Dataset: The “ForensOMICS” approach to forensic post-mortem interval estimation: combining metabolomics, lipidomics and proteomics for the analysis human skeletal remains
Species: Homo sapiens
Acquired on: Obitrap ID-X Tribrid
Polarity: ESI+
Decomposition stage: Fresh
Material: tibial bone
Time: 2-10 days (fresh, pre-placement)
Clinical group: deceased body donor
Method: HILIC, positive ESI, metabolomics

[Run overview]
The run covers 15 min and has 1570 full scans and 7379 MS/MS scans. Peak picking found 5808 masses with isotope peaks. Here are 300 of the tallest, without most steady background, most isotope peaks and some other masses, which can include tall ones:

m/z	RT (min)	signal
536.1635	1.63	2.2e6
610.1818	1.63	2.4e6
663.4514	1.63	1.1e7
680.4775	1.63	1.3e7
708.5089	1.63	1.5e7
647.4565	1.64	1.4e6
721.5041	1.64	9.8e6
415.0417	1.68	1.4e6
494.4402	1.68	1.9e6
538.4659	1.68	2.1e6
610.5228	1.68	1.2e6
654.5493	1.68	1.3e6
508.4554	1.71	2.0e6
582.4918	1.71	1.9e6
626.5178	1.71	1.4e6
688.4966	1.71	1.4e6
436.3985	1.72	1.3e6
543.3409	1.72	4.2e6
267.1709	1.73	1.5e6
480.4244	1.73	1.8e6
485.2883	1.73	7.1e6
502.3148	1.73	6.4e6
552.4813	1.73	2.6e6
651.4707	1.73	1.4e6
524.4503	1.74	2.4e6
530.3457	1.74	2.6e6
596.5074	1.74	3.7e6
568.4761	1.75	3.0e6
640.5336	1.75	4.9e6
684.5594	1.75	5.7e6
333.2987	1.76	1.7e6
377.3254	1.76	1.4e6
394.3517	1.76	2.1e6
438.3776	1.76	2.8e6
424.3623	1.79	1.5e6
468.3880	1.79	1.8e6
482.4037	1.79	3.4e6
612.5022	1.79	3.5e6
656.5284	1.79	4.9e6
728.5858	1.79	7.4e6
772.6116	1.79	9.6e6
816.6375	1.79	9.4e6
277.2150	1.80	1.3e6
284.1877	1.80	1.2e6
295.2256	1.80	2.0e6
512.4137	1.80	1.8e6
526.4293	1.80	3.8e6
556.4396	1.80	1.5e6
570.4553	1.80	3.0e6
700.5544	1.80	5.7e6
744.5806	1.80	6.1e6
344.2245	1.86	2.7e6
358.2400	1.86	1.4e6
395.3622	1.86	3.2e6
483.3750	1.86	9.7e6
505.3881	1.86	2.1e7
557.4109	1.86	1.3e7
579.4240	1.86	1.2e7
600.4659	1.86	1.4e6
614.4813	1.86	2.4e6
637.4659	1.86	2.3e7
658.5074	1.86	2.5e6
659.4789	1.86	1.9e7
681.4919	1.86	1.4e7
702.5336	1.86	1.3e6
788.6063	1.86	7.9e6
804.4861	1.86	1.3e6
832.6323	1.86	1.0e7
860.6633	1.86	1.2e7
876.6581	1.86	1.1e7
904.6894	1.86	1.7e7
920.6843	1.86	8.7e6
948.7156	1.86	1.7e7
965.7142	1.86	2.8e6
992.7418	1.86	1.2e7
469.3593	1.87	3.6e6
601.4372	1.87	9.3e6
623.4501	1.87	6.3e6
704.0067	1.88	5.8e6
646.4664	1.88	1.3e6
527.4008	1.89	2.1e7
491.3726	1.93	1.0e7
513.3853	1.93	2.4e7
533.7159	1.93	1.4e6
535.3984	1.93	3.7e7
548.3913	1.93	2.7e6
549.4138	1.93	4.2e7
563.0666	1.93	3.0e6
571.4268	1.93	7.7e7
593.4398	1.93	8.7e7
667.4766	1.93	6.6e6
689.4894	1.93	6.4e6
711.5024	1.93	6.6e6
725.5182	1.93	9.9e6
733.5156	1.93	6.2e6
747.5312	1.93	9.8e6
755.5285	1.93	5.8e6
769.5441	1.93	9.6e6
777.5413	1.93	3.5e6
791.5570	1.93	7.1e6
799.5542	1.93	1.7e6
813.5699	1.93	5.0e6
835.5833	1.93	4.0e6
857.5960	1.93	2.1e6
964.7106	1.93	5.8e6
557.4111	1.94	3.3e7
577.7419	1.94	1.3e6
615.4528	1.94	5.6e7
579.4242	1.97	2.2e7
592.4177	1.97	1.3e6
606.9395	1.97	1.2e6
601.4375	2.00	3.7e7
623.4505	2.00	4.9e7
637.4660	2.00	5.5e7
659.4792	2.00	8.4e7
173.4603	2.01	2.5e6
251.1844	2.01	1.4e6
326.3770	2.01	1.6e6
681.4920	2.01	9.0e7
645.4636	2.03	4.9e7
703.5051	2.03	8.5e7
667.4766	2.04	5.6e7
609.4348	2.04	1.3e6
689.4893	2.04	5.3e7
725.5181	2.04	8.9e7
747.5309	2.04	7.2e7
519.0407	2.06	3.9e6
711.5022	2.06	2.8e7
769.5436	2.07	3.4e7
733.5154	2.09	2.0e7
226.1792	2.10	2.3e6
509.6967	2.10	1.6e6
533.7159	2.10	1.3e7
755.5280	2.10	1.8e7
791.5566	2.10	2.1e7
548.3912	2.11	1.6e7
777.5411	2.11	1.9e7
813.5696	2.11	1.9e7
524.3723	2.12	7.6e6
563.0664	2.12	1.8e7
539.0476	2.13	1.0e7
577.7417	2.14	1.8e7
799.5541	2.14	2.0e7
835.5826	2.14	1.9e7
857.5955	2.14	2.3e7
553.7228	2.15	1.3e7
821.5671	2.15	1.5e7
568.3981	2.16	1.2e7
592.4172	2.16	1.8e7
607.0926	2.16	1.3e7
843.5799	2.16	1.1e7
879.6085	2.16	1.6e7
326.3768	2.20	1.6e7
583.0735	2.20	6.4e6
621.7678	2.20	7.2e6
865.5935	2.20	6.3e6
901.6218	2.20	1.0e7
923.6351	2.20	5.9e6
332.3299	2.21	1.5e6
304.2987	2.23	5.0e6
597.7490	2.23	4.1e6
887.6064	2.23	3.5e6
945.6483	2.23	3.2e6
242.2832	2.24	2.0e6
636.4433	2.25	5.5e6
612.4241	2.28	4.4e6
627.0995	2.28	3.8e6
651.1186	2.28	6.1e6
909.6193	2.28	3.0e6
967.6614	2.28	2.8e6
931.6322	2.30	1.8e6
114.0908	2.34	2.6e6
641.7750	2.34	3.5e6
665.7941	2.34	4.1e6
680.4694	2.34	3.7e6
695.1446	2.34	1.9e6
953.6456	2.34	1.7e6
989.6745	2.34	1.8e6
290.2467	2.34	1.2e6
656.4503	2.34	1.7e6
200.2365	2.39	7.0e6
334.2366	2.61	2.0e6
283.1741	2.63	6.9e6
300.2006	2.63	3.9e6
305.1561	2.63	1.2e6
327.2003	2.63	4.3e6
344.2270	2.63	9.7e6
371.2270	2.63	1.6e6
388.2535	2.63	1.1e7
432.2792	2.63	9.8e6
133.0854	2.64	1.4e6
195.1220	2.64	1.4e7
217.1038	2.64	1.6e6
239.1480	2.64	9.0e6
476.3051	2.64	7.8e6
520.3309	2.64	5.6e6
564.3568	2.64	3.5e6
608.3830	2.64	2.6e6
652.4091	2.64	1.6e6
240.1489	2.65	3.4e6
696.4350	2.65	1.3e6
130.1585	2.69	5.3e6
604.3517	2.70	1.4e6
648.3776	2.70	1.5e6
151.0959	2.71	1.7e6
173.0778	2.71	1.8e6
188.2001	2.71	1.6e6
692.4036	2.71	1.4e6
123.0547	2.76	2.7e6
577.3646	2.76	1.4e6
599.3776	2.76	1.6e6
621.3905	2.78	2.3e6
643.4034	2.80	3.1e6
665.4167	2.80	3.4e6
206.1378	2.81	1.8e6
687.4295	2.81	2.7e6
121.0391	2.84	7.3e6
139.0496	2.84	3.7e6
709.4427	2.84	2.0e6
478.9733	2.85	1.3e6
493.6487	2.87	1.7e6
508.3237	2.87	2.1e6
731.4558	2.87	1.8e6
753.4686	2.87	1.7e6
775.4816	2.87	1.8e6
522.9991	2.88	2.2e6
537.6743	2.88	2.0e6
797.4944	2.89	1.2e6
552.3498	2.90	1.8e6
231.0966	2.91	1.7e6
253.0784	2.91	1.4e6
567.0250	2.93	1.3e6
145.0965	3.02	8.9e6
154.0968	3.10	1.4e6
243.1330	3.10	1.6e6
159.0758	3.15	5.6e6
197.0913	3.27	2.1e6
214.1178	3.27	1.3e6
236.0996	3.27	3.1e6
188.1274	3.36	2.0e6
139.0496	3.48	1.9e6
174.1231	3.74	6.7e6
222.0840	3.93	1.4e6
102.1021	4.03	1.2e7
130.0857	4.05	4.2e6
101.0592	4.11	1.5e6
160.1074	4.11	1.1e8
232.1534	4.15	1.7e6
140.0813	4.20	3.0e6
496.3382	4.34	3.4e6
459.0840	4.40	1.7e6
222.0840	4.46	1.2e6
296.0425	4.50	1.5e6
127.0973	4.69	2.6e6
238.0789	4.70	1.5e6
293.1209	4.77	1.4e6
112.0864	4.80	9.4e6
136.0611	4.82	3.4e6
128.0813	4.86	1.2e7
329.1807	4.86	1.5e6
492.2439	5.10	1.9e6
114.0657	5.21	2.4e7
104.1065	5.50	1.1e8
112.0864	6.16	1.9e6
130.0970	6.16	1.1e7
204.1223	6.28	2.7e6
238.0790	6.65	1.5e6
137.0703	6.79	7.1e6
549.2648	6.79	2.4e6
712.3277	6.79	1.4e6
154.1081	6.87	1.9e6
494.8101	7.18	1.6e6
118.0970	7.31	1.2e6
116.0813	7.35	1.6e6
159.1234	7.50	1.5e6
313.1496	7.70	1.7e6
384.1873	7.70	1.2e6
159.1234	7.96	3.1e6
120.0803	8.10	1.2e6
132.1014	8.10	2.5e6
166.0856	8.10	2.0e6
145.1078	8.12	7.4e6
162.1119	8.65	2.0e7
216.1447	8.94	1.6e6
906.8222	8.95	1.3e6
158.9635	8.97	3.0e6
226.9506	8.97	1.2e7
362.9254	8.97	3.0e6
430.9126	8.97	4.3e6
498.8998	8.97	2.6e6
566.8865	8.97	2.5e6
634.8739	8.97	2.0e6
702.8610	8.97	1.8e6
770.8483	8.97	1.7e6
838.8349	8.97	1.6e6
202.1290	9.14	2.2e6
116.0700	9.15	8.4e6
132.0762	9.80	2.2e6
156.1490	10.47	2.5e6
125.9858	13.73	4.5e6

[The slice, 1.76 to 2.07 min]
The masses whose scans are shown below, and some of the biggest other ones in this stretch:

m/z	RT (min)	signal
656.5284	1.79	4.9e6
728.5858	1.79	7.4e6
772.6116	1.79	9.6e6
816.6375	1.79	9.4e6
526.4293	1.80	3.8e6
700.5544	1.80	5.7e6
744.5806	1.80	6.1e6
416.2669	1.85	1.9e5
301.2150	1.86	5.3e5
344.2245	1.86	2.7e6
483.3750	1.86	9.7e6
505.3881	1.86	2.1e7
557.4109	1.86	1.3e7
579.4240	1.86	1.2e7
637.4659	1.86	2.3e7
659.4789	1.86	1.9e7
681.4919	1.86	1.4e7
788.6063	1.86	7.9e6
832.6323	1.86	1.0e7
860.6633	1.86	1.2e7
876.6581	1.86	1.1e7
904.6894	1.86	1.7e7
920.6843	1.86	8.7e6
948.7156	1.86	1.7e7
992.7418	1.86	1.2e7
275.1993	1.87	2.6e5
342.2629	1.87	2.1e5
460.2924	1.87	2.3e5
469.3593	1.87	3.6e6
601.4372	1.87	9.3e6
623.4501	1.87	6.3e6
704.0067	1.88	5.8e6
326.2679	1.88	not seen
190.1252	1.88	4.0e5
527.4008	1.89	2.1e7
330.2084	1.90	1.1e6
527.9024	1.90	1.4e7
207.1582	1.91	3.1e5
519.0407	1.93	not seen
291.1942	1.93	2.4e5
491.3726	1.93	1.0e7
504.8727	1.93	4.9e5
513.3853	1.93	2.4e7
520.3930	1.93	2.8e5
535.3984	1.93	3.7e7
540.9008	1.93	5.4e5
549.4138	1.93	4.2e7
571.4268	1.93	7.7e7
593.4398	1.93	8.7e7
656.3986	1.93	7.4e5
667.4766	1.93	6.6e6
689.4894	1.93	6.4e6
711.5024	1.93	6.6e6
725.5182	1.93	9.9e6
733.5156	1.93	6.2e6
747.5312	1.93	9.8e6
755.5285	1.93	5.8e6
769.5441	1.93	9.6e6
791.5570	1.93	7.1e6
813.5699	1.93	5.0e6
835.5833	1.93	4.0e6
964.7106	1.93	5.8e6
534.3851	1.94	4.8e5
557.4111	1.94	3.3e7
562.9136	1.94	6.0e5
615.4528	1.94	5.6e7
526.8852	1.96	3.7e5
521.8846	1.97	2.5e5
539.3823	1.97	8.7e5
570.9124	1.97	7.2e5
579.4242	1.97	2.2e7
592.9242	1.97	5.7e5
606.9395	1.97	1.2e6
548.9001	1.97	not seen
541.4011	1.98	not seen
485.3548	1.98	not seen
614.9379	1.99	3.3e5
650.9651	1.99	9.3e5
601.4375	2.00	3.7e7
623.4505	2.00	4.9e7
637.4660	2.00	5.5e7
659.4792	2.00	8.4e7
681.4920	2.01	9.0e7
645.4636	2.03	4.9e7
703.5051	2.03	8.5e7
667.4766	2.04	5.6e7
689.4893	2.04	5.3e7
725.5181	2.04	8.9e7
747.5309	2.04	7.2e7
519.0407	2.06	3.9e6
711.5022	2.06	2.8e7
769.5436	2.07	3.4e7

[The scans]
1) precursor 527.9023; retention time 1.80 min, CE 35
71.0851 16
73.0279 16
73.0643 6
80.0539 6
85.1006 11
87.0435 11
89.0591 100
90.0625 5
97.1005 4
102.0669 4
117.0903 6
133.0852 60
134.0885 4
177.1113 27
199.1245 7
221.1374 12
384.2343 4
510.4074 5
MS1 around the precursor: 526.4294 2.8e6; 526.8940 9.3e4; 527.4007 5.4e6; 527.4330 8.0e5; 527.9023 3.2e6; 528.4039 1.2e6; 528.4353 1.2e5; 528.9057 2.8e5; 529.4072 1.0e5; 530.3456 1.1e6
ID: No confident match or formula. The spectrum may be mixed.

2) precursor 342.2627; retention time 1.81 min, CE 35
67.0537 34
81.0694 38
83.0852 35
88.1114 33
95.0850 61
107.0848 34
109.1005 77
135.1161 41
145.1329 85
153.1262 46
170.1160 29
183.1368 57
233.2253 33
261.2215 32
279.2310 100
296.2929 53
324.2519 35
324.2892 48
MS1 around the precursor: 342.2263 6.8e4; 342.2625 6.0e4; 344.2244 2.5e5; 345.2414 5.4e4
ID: Ion formula C19H36NO4+; adduct and structure open.
Peak formulas, by exact mass:
m/z 67.0537 C5H7+
m/z 81.0694 C6H9+
m/z 83.0852 C6H11+
m/z 88.1114 C5H14N+
m/z 95.0850 C7H11+
m/z 107.0848 C8H11+
m/z 109.1005 C8H13+
m/z 135.1161 C10H15+
m/z 153.1262 C10H17O+
m/z 170.1160 C9H16NO2+
m/z 183.1368 C11H19O2+
m/z 233.2253 C17H29+
m/z 279.2310 C18H31O2+
m/z 324.2519 C19H34NO3+

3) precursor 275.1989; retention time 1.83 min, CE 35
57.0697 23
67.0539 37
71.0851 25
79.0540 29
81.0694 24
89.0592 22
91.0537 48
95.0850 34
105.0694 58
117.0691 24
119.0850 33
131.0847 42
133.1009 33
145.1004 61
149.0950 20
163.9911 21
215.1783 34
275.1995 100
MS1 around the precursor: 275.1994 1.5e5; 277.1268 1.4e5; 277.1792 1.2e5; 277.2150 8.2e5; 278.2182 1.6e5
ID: Ion formula C18H27O2+; adduct and structure open.
Peak formulas, by exact mass:
m/z 57.0697 C4H9+
m/z 67.0539 C5H7+
m/z 71.0851 C5H11+
m/z 79.0540 C6H7+
m/z 81.0694 C6H9+
m/z 91.0537 C7H7+
m/z 95.0850 C7H11+
m/z 105.0694 C8H9+
m/z 117.0691 C9H9+
m/z 119.0850 C9H11+
m/z 131.0847 C10H11+
m/z 133.1009 C10H13+
m/z 145.1004 C11H13+
m/z 149.0950 C10H13O+
m/z 215.1783 C16H23+
m/z 275.1995 C18H27O2+ (precursor)

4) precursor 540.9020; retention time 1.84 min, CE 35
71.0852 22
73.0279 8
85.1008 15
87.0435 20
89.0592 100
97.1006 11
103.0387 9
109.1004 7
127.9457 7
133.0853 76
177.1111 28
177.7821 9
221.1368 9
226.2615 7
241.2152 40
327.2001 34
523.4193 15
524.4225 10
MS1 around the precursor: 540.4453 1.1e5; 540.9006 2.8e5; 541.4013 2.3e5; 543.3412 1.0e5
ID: Likely multiply charged ion. This ion alone may not settle the call. The spectrum may be mixed.

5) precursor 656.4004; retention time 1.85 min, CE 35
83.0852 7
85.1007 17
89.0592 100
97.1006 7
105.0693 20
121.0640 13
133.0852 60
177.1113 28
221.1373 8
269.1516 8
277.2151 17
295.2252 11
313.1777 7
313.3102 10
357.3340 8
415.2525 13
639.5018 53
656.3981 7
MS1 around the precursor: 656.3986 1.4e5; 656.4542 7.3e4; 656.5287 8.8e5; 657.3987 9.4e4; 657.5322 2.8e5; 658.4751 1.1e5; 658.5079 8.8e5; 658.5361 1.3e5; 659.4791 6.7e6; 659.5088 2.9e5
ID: Likely formula C34H54O11 ([M+NH4]+, ion C34H58NO11+). A better scan would help confirm this. The spectrum may be mixed.
Peak formulas, by exact mass:
m/z 83.0852 C6H11+
m/z 85.1007 C6H13+
m/z 89.0592 C4H9O2+
m/z 97.1006 C7H13+
m/z 105.0693 C8H9+
m/z 121.0640 C8H9O+
m/z 133.0852 C6H13O3+
m/z 177.1113 C8H17O4+
m/z 221.1373 C10H21O5+
m/z 269.1516 C18H21O2+
m/z 277.2151 C18H29O2+
m/z 295.2252 C18H31O3+
m/z 313.1777 C20H25O3+
m/z 357.3340 C22H45O3+
m/z 415.2525 C18H39O10+
m/z 656.3981 C34H58NO11+ (precursor)

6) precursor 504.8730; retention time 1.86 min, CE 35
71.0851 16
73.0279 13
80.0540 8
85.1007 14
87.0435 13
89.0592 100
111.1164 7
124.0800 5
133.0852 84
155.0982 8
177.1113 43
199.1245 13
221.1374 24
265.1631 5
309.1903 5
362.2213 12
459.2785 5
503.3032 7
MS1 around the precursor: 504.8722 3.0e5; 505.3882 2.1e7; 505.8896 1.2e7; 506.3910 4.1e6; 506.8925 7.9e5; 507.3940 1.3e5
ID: No confident match or formula. The spectrum may be mixed.

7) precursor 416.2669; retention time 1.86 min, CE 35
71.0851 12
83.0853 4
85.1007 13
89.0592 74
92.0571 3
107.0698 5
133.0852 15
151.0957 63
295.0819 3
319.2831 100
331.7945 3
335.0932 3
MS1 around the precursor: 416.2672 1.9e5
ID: [M+NH4]+ of C18H38O7S; a weak lead is 2-[2-(2-dodecoxyethoxy)ethoxy]ethyl hydrogen sulfate, CCCCCCCCCCCCOCCOCCOCCOS(=O)(=O)O or something close to it. Class: Organic sulfuric acids and derivatives.
Peak formulas, by exact mass:
m/z 71.0851 C5H11+
m/z 85.1007 C6H13+
m/z 89.0592 C4H9O2+
m/z 107.0698 C4H11O3+
m/z 133.0852 C6H13O3+
m/z 151.0957 C6H15O4+
m/z 319.2831 C18H39O4+

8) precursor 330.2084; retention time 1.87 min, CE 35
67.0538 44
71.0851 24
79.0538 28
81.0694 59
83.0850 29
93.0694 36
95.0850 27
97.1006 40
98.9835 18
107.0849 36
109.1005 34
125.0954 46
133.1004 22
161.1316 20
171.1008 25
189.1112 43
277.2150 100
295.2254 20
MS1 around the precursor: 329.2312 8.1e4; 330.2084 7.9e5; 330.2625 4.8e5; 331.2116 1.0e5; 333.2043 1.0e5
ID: No annotation.

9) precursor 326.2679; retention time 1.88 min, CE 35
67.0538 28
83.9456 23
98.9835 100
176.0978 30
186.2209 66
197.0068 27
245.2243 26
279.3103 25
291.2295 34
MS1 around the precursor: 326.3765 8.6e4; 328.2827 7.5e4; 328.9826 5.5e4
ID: Tentative composition C19H36NO3+.

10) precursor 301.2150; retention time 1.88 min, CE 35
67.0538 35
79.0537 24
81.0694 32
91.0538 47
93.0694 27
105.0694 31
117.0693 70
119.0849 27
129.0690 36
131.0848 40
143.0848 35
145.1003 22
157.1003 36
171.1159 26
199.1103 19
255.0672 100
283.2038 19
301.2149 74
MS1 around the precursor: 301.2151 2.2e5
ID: Ion formula C20H29O2+; adduct and structure open.
Peak formulas, by exact mass:
m/z 67.0538 C5H7+
m/z 79.0537 C6H7+
m/z 81.0694 C6H9+
m/z 91.0538 C7H7+
m/z 93.0694 C7H9+
m/z 105.0694 C8H9+
m/z 117.0693 C9H9+
m/z 119.0849 C9H11+
m/z 129.0690 C10H9+
m/z 131.0848 C10H11+
m/z 143.0848 C11H11+
m/z 145.1003 C11H13+
m/z 157.1003 C12H13+
m/z 171.1159 C13H15+
m/z 199.1103 C14H15O+
m/z 283.2038 C20H27O+
m/z 301.2149 C20H29O2+ (precursor)

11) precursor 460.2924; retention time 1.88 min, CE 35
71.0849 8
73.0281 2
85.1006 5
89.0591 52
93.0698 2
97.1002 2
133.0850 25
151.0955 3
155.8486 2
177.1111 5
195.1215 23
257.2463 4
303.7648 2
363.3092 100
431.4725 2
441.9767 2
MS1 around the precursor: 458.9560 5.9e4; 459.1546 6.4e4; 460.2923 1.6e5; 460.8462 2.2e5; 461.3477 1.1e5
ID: Likely CCCCCCCCCCCCOCCOCCOCCOCCOS(=O)(=O)O or a close isomer (C20H42O8S, [M+NH4]+). The spectrum may be mixed.
Peak formulas, by exact mass:
m/z 71.0849 C5H11+
m/z 85.1006 C6H13+
m/z 89.0591 C4H9O2+
m/z 133.0850 C6H13O3+
m/z 177.1111 C8H17O4+
m/z 195.1215 C8H19O5+
m/z 363.3092 C20H43O5+

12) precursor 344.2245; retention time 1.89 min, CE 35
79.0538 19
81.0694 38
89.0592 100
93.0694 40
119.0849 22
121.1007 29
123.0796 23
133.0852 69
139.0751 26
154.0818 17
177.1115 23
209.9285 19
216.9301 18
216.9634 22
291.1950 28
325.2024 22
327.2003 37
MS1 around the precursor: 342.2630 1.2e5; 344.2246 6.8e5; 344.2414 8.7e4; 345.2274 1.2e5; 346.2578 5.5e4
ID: Not annotated.

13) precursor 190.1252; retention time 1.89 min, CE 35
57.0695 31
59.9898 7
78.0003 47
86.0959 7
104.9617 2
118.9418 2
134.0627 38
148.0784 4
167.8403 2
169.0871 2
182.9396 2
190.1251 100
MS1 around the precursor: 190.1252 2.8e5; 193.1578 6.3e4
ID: Likely formula C9H19NOS ([M+H]+, ion C9H20NOS+).
Peak formulas, by exact mass:
m/z 57.0695 C4H9+
m/z 59.9898 CH2NS+
m/z 78.0003 CH4NOS+
m/z 86.0959 C5H12N+
m/z 134.0627 C5H12NOS+
m/z 148.0784 C6H14NOS+
m/z 190.1251 C9H20NOS+ (precursor)

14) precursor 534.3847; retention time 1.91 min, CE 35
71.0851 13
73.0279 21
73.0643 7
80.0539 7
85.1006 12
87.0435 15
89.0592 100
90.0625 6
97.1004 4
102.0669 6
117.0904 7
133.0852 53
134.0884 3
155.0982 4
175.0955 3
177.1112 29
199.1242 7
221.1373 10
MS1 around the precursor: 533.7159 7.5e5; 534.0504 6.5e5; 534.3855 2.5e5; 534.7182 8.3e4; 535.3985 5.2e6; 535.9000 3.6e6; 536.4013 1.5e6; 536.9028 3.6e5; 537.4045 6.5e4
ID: No confident match or formula. The spectrum may be mixed.

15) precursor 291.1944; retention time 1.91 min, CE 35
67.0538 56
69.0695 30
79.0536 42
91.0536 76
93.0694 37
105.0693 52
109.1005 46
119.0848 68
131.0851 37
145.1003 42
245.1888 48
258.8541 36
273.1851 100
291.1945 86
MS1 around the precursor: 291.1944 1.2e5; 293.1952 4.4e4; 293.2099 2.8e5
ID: Ion formula C18H27O3+; adduct and structure open.
Peak formulas, by exact mass:
m/z 67.0538 C5H7+
m/z 69.0695 C5H9+
m/z 79.0536 C6H7+
m/z 91.0536 C7H7+
m/z 93.0694 C7H9+
m/z 105.0693 C8H9+
m/z 109.1005 C8H13+
m/z 119.0848 C9H11+
m/z 131.0851 C10H11+
m/z 145.1003 C11H13+
m/z 245.1888 C17H25O+
m/z 291.1945 C18H27O3+ (precursor)

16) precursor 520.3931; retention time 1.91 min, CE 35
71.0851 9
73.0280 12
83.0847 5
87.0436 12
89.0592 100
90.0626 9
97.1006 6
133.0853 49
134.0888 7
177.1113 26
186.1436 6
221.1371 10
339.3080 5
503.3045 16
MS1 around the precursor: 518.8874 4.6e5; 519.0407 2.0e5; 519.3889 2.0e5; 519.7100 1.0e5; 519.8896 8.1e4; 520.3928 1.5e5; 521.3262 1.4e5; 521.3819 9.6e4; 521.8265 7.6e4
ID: No annotation.

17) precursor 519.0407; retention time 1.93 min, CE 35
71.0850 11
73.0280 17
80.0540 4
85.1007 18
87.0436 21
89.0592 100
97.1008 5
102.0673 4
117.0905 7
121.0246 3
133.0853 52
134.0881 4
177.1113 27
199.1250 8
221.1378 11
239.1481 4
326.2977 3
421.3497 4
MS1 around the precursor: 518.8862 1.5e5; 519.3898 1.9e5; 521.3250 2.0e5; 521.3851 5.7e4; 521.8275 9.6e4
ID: Unassigned.

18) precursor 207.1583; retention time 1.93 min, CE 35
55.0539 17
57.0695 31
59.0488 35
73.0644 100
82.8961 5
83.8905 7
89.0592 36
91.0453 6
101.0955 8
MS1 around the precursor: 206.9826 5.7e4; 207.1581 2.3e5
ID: Likely formula C10H22O4 ([M+H]+, ion C10H23O4+). Class: Organooxygen compounds.
Candidates for C10H22O4 [M+H]+, with the chance of each:
COCC(C)OCC(C)OCC(C)O (23%)
3-[3-(3-methoxypropoxy)propoxy]propan-1-ol, COCCCOCCCOCCCO (5%)
1-[1-(2-methoxypropoxy)propan-2-yloxy]propan-2-ol, COC(C)COCC(C)OCC(C)O (3%)
not listed (69%)
Peak formulas, by exact mass:
m/z 55.0539 C4H7+
m/z 57.0695 C4H9+
m/z 59.0488 C3H7O+
m/z 73.0644 C4H9O+
m/z 89.0592 C4H9O2+
m/z 101.0955 C6H13O+

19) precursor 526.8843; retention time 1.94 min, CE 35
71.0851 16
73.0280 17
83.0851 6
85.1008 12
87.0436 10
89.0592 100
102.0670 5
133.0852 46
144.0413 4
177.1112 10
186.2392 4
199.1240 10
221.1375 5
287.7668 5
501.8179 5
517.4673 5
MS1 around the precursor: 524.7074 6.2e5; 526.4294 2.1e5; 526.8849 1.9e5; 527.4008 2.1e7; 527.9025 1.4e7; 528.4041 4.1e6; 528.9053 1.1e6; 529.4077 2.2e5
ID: No annotation. The spectrum may be mixed.

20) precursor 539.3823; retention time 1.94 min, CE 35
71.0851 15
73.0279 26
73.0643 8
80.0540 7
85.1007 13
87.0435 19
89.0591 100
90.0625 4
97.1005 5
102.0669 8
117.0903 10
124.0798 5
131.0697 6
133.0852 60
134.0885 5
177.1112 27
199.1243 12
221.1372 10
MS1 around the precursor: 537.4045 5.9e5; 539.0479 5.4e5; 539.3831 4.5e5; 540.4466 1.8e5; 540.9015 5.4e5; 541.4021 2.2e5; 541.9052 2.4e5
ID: Likely multiply charged ion. This ion alone may not settle the call. The spectrum may be mixed.

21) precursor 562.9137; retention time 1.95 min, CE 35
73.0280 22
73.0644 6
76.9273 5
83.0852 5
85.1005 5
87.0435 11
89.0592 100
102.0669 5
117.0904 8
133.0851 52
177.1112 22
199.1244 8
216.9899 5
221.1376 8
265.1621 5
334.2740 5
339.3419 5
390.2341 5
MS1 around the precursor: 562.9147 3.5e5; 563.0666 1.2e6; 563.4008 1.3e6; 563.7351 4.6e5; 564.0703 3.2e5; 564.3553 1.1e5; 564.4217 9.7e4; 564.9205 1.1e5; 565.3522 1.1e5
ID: No annotation. The spectrum may be mixed.

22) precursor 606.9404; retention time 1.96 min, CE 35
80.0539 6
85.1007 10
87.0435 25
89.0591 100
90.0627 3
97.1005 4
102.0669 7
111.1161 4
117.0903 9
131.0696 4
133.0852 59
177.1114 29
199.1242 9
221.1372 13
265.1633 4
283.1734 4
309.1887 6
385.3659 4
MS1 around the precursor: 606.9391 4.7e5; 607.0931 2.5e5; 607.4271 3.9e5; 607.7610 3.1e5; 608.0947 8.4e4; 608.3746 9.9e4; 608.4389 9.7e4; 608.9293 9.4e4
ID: Not annotated. The spectrum may be mixed.

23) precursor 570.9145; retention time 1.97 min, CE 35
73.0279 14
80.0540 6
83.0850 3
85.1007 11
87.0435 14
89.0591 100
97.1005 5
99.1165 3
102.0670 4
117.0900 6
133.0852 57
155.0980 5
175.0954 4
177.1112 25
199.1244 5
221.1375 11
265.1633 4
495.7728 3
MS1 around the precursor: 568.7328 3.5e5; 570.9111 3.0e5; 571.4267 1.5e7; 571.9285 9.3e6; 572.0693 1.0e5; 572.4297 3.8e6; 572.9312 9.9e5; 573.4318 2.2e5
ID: Not annotated. The spectrum may be mixed.

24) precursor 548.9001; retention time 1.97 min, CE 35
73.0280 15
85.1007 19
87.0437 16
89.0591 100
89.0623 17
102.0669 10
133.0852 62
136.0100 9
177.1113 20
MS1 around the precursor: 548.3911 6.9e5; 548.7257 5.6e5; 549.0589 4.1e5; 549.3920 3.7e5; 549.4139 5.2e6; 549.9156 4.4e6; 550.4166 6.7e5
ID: Unassigned.

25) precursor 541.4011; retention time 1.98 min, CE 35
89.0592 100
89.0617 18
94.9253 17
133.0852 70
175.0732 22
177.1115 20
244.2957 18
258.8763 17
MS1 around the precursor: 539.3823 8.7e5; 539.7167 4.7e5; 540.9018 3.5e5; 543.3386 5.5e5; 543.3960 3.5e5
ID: Unknown.

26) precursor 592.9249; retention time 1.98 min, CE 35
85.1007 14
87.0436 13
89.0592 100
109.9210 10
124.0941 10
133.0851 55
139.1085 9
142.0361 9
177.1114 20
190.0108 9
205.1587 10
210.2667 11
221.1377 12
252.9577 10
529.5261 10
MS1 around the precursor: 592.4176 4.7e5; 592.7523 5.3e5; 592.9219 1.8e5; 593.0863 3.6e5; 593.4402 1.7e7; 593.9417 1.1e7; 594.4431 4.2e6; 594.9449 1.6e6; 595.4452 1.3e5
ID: Unknown. The spectrum may be mixed.

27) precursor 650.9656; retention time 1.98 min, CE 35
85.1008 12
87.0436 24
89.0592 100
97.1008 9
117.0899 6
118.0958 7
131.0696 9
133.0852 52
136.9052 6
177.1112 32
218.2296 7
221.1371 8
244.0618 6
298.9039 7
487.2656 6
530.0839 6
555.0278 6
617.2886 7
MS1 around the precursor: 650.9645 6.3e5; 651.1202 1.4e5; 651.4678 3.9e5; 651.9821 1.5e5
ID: Unassigned.

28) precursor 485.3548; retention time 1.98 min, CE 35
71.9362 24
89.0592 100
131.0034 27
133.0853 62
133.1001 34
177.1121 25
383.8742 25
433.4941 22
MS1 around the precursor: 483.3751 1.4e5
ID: Unknown.

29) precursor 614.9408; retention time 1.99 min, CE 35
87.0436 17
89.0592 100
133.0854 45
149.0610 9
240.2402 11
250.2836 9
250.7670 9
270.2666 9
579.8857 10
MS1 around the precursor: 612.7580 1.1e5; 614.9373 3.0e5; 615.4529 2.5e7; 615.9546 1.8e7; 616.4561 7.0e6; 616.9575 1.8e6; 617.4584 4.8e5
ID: Unassigned. The spectrum may be mixed.

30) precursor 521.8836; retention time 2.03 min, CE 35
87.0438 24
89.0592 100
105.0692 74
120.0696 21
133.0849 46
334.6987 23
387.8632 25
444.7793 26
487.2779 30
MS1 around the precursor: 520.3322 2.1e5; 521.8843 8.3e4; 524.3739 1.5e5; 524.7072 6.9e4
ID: No confident match or formula.

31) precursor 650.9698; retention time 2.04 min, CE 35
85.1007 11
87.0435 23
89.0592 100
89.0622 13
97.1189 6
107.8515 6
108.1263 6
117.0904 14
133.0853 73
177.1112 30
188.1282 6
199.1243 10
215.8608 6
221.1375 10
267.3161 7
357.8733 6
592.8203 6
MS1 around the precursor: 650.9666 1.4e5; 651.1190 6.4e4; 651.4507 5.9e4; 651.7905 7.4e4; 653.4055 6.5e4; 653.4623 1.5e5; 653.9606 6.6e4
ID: Not annotated.

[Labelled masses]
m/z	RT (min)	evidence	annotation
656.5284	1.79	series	likely a PEG-type polymer or detergent, one of a series with steps of C2H4O
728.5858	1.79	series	likely a PEG-type polymer or detergent, one of a series with steps of C2H4O
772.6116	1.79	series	likely a PEG-type polymer or detergent, one of a series with steps of C2H4O
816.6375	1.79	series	likely a PEG-type polymer or detergent, one of a series with steps of C2H4O
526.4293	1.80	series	likely a PEG-type polymer or detergent, one of a series with steps of C2H4O
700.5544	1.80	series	likely a PEG-type polymer or detergent, one of a series with steps of C2H4O
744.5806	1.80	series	likely a PEG-type polymer or detergent, one of a series with steps of C2H4O
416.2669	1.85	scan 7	tentatively 2-[2-(2-dodecoxyethoxy)ethoxy]ethyl hydrogen sulfate or an isomer, C18H38O7S [M+NH4]+, usually a lab contaminant
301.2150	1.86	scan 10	C20H29O2+
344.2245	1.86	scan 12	unknown
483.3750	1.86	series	likely a PEG-type polymer or detergent, one of a series with steps of C2H4O
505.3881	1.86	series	likely a PEG-type polymer or detergent, one of a series with steps of C2H4O
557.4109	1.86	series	likely a PEG-type polymer or detergent, one of a series with steps of C2H4O
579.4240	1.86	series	likely a PEG-type polymer or detergent, one of a series with steps of C2H4O
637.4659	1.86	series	likely a PEG-type polymer or detergent, one of a series with steps of C2H4O
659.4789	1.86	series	likely a PEG-type polymer or detergent, one of a series with steps of C2H4O
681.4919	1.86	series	likely a PEG-type polymer or detergent, one of a series with steps of C2H4O
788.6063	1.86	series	likely a PEG-type polymer or detergent, one of a series with steps of C2H4O
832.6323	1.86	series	likely a PEG-type polymer or detergent, one of a series with steps of C2H4O
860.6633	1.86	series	likely a PEG-type polymer or detergent, one of a series with steps of C2H4O
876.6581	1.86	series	likely a PEG-type polymer or detergent, one of a series with steps of C2H4O
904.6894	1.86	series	likely a PEG-type polymer or detergent, one of a series with steps of C2H4O
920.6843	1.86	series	likely a PEG-type polymer or detergent, one of a series with steps of C2H4O
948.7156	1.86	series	likely a PEG-type polymer or detergent, one of a series with steps of C2H4O
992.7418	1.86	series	likely a PEG-type polymer or detergent, one of a series with steps of C2H4O
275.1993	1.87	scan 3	C18H27O2+
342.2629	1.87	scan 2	C19H36NO4+
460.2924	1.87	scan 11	likely CCCCCCCCCCCCOCCOCCOCCOCCOS(=O)(=O)O or an isomer, C20H42O8S [M+NH4]+ (the spectrum may be mixed), usually a lab contaminant
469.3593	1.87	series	likely a PEG-type polymer or detergent, one of a series with steps of C2H4O
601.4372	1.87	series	likely a PEG-type polymer or detergent, one of a series with steps of C2H4O
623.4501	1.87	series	likely a PEG-type polymer or detergent, one of a series with steps of C2H4O
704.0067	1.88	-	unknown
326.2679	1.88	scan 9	tentatively C19H36NO3+ (not in the survey scan, so doubtful)
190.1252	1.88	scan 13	probably C9H19NOS [M+H]+
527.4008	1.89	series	likely a PEG-type polymer or detergent, one of a series with steps of C2H4O
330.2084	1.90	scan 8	unknown
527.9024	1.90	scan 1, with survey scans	probably an isotope peak of 527.4008
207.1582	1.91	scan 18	probably C10H22O4 [M+H]+
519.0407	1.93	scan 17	unknown
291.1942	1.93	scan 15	C18H27O3+
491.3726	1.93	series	likely a PEG-type polymer or detergent, one of a series with steps of C2H4O
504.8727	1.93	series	likely a PEG-type polymer or detergent, one of a series with steps of C2H4O
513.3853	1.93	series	likely a PEG-type polymer or detergent, one of a series with steps of C2H4O
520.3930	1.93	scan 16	unknown
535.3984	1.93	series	likely a PEG-type polymer or detergent, one of a series with steps of C2H4O
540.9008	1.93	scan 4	probably a multiply charged ion, in a PEG-type series, so probably a contaminant
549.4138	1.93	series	likely a PEG-type polymer or detergent, one of a series with steps of C2H4O
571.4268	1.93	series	likely a PEG-type polymer or detergent, one of a series with steps of C2H4O
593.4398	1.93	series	likely a PEG-type polymer or detergent, one of a series with steps of C2H4O
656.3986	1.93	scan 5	probably C34H54O11 [M+NH4]+ (the spectrum may be mixed), in a PEG-type series, so probably a contaminant
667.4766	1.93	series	likely a PEG-type polymer or detergent, one of a series with steps of C2H4O
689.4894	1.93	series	likely a PEG-type polymer or detergent, one of a series with steps of C2H4O
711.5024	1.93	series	likely a PEG-type polymer or detergent, one of a series with steps of C2H4O
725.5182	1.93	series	likely a PEG-type polymer or detergent, one of a series with steps of C2H4O
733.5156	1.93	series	likely a PEG-type polymer or detergent, one of a series with steps of C2H4O
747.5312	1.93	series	likely a PEG-type polymer or detergent, one of a series with steps of C2H4O
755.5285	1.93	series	likely a PEG-type polymer or detergent, one of a series with steps of C2H4O
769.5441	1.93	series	likely a PEG-type polymer or detergent, one of a series with steps of C2H4O
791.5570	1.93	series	likely a PEG-type polymer or detergent, one of a series with steps of C2H4O
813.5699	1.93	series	likely a PEG-type polymer or detergent, one of a series with steps of C2H4O
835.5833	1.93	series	likely a PEG-type polymer or detergent, one of a series with steps of C2H4O
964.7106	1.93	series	likely a PEG-type polymer or detergent, one of a series with steps of C2H4O
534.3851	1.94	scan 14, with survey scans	probably an isotope peak of 533.7159
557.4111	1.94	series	likely a PEG-type polymer or detergent, one of a series with steps of C2H4O
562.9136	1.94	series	likely a PEG-type polymer or detergent, one of a series with steps of C2H4O
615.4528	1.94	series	likely a PEG-type polymer or detergent, one of a series with steps of C2H4O
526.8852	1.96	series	likely a PEG-type polymer or detergent, one of a series with steps of C2H4O
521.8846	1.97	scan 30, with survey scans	probably an isotope peak of 521.3828
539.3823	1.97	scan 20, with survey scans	probably an isotope peak of 539.0475
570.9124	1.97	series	likely a PEG-type polymer or detergent, one of a series with steps of C2H4O
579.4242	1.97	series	likely a PEG-type polymer or detergent, one of a series with steps of C2H4O
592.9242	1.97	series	likely a PEG-type polymer or detergent, one of a series with steps of C2H4O
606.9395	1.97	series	likely a PEG-type polymer or detergent, one of a series with steps of C2H4O
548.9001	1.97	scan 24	unknown
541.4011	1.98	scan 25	unknown
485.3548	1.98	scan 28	unknown
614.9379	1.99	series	likely a PEG-type polymer or detergent, one of a series with steps of C2H4O
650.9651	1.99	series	likely a PEG-type polymer or detergent, one of a series with steps of C2H4O
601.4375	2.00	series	likely a PEG-type polymer or detergent, one of a series with steps of C2H4O
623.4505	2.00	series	likely a PEG-type polymer or detergent, one of a series with steps of C2H4O
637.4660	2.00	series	likely a PEG-type polymer or detergent, one of a series with steps of C2H4O
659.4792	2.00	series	likely a PEG-type polymer or detergent, one of a series with steps of C2H4O
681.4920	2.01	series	likely a PEG-type polymer or detergent, one of a series with steps of C2H4O
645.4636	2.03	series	likely a PEG-type polymer or detergent, one of a series with steps of C2H4O
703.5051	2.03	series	likely a PEG-type polymer or detergent, one of a series with steps of C2H4O
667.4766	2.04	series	likely a PEG-type polymer or detergent, one of a series with steps of C2H4O
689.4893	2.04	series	likely a PEG-type polymer or detergent, one of a series with steps of C2H4O
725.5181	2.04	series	likely a PEG-type polymer or detergent, one of a series with steps of C2H4O
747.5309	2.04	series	likely a PEG-type polymer or detergent, one of a series with steps of C2H4O
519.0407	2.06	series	likely a PEG-type polymer or detergent, one of a series with steps of C2H4O
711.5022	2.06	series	likely a PEG-type polymer or detergent, one of a series with steps of C2H4O
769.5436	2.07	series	likely a PEG-type polymer or detergent, one of a series with steps of C2H4O